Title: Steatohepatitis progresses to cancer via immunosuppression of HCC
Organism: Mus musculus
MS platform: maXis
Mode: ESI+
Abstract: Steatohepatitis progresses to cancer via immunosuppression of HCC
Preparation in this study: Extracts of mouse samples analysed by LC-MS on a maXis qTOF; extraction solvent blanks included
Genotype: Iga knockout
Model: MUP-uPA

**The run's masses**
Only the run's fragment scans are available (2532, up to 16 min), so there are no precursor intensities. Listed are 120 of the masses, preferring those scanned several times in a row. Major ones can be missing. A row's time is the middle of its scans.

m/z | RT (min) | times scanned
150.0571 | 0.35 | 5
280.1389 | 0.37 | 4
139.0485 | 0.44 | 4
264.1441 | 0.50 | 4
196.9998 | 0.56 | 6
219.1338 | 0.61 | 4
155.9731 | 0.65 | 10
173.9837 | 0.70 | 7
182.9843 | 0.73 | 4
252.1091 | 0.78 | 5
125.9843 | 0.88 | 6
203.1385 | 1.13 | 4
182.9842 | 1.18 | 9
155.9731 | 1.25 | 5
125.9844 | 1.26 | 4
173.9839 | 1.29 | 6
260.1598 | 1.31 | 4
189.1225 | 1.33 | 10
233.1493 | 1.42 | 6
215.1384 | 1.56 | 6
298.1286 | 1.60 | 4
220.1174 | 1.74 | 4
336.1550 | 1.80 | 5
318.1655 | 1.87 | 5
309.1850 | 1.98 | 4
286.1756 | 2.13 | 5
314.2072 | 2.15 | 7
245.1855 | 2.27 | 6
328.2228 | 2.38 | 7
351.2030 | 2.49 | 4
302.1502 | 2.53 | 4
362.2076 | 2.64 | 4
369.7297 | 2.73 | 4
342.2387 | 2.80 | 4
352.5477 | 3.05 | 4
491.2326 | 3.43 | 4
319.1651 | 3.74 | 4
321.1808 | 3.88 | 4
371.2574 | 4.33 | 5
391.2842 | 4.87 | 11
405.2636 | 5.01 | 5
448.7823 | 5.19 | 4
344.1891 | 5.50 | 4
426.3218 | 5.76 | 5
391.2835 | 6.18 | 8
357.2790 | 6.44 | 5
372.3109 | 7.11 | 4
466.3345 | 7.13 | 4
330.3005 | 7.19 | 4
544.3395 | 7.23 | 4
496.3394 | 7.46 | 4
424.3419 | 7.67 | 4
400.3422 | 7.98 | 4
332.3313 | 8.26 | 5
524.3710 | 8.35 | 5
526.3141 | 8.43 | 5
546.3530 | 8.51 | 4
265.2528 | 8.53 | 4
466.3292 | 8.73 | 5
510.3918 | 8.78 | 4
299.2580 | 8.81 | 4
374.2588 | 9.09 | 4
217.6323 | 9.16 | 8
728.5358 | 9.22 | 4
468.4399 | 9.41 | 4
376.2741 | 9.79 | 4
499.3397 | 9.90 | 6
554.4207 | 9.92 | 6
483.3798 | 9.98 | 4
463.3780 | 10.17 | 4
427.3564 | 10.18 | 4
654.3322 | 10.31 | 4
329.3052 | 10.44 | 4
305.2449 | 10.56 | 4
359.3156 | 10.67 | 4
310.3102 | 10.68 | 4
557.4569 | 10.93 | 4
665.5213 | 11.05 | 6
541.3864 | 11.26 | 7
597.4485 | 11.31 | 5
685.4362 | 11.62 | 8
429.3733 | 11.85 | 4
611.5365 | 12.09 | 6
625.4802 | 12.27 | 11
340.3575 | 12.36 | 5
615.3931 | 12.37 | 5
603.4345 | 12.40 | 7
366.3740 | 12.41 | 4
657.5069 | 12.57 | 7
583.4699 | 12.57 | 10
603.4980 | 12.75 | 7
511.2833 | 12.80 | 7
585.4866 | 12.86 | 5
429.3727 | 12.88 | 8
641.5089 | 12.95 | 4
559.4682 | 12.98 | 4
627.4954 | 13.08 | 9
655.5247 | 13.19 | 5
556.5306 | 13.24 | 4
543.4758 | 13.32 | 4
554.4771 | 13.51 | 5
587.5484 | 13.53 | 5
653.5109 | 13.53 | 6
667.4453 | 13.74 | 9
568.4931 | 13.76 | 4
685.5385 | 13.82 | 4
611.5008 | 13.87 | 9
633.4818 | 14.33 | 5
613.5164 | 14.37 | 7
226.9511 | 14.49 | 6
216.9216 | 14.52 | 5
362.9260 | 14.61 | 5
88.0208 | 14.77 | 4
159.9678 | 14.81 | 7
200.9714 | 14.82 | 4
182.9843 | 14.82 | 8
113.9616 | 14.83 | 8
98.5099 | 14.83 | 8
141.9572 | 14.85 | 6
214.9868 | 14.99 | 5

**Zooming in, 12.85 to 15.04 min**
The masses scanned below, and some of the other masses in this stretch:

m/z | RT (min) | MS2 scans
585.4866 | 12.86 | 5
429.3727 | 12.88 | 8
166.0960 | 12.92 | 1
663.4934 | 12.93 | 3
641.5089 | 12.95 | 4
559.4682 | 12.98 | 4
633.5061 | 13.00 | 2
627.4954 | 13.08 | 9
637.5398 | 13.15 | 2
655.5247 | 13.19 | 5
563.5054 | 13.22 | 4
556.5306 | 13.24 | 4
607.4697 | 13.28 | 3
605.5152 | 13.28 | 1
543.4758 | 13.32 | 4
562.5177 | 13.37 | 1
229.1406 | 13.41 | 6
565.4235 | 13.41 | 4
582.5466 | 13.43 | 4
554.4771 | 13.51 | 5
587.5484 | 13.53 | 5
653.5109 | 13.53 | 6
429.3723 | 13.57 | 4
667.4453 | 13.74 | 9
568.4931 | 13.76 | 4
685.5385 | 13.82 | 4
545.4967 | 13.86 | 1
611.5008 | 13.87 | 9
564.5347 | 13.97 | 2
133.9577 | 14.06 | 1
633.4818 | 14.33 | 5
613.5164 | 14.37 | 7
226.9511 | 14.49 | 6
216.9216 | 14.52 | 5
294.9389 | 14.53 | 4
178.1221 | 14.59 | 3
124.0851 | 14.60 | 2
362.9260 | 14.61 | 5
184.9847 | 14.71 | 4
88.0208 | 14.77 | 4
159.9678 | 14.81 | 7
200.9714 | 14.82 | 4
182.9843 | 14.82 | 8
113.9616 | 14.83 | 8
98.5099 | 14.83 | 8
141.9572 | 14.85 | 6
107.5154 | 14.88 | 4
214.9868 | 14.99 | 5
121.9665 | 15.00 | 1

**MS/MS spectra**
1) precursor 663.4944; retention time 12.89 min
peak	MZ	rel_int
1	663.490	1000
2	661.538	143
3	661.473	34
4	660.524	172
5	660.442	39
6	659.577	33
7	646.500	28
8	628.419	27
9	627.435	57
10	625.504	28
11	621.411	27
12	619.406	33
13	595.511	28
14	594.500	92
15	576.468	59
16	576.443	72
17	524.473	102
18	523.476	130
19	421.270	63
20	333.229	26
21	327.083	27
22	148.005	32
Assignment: Tentative composition C36H72O8P+. A better scan would help confirm this.

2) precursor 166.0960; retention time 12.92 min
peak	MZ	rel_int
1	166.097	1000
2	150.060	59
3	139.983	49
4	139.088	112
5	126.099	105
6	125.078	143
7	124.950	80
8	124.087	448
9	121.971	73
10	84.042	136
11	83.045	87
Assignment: Tentative composition C8H12N3O+. A better scan would help confirm this.

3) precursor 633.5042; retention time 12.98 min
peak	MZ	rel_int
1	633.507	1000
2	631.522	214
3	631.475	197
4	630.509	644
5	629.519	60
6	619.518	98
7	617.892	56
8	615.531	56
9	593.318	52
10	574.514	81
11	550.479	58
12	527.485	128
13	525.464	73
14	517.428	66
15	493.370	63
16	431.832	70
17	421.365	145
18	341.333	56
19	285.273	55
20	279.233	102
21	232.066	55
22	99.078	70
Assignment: Formula: undetermined. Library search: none.

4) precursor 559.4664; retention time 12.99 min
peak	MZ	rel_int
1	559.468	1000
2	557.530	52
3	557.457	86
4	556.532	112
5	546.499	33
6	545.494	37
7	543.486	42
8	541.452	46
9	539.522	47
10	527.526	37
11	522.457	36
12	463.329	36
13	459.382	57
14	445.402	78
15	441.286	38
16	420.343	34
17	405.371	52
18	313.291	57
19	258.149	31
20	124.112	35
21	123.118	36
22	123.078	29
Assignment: Fragments with one fitting formula: 124.112 C8H14N+. Formula: undetermined. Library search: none.

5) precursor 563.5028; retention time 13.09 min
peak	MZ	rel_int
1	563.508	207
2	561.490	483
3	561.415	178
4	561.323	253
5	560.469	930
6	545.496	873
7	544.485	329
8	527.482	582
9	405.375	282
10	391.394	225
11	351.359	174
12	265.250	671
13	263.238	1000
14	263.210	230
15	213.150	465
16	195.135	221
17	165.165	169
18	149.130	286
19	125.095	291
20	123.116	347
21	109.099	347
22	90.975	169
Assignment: Ion formula C36H67O4+; adduct and structure open.

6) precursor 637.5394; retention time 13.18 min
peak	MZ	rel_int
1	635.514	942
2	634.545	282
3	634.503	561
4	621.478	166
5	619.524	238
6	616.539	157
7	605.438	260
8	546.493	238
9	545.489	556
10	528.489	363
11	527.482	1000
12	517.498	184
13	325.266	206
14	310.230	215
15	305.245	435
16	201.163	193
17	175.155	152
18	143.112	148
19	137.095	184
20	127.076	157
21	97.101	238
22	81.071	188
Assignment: Tentative composition C39H73O6+.

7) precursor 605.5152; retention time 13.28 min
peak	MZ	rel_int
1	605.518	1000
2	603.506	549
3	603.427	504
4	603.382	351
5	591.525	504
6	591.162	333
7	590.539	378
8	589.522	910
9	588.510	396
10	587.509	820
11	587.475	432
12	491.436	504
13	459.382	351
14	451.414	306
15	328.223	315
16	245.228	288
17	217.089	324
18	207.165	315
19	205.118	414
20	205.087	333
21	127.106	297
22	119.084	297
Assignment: Formula: undetermined. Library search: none.

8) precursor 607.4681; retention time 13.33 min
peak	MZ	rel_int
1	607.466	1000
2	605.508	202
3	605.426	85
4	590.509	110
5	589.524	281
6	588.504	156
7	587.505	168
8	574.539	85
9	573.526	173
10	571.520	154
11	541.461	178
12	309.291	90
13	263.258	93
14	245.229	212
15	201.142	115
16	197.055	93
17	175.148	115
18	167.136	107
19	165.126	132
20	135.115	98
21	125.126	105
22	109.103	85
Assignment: Tentative composition C38H64NaO4+. This ion alone may not settle the call. Some main peaks are unassigned, so the spectrum may be mixed.

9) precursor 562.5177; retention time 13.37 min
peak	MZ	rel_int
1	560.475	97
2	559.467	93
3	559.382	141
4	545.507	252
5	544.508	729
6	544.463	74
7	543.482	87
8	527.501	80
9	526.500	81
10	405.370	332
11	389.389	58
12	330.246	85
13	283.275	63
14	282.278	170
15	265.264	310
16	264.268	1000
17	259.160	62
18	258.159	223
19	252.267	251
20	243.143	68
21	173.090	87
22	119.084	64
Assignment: ceramide; Cer 18:1;O2/18:2; C36H67NO3; [M+H]+.
Peak assignments:
  544.508 = C36H66NO2+ loss of H2O
  526.500 = C36H64NO+ loss of 2 H2O
  405.370 = C27H49O2+ loss of C9H19NO
  282.278 = C18H36NO+
  264.268 = C18H34N+
  252.267 = C17H34N+

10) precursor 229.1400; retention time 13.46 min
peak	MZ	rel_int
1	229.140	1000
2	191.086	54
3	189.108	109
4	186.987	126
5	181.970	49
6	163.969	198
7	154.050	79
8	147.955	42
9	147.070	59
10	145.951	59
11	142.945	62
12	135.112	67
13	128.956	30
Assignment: Fragments with one fitting formula: 135.112 C5H15N2O2+. Formula: undetermined. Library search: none.

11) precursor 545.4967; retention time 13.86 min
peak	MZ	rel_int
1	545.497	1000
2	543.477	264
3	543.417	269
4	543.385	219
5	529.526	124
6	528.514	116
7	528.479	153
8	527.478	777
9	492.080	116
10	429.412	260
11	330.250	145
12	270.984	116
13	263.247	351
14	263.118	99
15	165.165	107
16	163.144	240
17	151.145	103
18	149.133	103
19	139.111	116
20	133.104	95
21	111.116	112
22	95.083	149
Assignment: Fragments with one fitting formula: 149.133 C11H17+, 111.116 C8H15+. Formula: undetermined. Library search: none.

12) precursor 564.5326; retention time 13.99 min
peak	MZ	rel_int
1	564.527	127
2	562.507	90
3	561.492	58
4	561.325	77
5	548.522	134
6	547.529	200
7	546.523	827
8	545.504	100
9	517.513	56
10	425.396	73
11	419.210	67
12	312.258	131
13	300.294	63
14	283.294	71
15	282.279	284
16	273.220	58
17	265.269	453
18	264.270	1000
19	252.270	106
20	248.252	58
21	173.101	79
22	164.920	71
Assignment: ceramide; Cer 18:1;O2/18:1; C36H69NO3; [M+H]+. Double-bond positions are not determined.
Peak assignments:
  546.523 = C36H68NO2+ loss of H2O
  425.396 = C27H53O3+ loss of C9H17N
  282.279 = C18H36NO+
  273.220 = C19H29O+
  264.270 = C18H34N+

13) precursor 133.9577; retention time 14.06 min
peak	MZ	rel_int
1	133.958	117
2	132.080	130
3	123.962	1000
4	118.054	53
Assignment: Reads as inorganic or metal-containing ion. A better scan would help confirm this. Confidence 0.68.

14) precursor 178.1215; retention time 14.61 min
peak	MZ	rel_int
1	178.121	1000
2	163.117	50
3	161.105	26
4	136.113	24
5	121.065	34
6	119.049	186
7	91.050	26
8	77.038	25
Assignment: Likely formula C11H15NO ([M+H]+, ion C11H16NO+). Confidence 0.91.
Peak assignments:
  178.121 = C11H16NO+ (precursor)
  136.113 = C9H14N+ loss of C2H2O
  121.065 = C8H9O+ loss of C3H7N
  119.049 = C8H7O+ loss of C3H9N
  77.038 = C6H5+ loss of C5H11NO

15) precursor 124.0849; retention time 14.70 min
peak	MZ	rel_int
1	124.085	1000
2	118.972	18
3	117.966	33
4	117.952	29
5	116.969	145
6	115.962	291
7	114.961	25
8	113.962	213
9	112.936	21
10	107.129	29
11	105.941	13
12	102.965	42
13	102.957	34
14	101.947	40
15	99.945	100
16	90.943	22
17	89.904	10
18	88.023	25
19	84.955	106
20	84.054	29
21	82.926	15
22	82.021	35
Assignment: Reads as inorganic or metal-containing ion. Confidence 0.80.

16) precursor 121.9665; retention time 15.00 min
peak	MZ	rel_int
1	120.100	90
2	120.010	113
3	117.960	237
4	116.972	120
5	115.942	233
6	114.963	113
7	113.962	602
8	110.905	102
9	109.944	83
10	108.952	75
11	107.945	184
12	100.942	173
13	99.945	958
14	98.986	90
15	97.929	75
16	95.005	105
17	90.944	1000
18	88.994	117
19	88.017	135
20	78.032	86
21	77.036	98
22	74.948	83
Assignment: Reads as inorganic or metal-containing ion. Confidence 0.80.

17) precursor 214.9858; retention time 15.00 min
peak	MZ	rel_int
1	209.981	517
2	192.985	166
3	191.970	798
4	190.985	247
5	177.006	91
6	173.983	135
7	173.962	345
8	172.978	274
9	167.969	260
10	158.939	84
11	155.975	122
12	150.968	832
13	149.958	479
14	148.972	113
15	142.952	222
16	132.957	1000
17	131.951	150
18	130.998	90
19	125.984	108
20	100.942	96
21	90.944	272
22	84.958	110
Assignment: Reads as inorganic or metal-containing ion. Confidence 0.80.

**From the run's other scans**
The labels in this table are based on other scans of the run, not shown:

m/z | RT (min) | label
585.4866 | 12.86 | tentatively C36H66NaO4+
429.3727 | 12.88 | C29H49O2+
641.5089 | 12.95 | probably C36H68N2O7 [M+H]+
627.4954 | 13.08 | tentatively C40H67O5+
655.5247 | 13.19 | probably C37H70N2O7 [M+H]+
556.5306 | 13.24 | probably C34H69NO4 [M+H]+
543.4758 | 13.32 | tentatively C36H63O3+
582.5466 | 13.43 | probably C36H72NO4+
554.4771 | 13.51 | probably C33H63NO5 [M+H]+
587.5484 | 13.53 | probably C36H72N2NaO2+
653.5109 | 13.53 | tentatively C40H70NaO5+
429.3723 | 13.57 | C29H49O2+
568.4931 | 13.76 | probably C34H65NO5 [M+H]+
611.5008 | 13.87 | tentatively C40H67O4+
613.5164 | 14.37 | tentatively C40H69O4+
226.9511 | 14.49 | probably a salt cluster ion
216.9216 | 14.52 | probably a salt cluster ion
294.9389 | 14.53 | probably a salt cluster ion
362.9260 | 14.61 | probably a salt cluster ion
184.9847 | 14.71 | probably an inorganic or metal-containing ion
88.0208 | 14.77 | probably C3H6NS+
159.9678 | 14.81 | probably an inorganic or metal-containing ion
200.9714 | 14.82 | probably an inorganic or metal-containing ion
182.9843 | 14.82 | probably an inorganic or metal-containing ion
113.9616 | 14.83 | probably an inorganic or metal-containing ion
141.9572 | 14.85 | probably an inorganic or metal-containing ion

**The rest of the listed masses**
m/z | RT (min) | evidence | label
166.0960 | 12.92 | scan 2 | tentatively C8H12N3O+
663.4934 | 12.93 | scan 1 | tentatively C36H72O8P+
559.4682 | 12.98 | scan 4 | unknown
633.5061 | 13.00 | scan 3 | unknown
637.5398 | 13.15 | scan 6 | tentatively C39H73O6+
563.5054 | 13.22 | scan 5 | probably C36H67O4+
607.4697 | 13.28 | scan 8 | tentatively C38H64NaO4+ (the spectrum may be mixed)
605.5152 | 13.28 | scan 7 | unknown
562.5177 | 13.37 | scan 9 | Cer 18:1;O2/18:2, C36H67NO3 [M+H]+
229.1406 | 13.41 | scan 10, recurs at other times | unknown (perhaps background, or a peak's tail)
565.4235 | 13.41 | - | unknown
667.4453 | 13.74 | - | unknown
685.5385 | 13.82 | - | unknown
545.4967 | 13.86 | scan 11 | unknown
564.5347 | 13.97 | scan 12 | Cer 18:1;O2/18:1, C36H69NO3 [M+H]+
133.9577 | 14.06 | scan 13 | probably an inorganic or metal-containing ion
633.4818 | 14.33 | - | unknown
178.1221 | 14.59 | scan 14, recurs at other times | probably C11H15NO [M+H]+ (perhaps background, or a peak's tail)
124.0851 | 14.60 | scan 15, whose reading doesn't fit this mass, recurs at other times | unknown (perhaps background, or a peak's tail)
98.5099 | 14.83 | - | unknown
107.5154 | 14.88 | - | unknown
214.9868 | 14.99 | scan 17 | probably an inorganic or metal-containing ion
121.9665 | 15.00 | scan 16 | probably an inorganic or metal-containing ion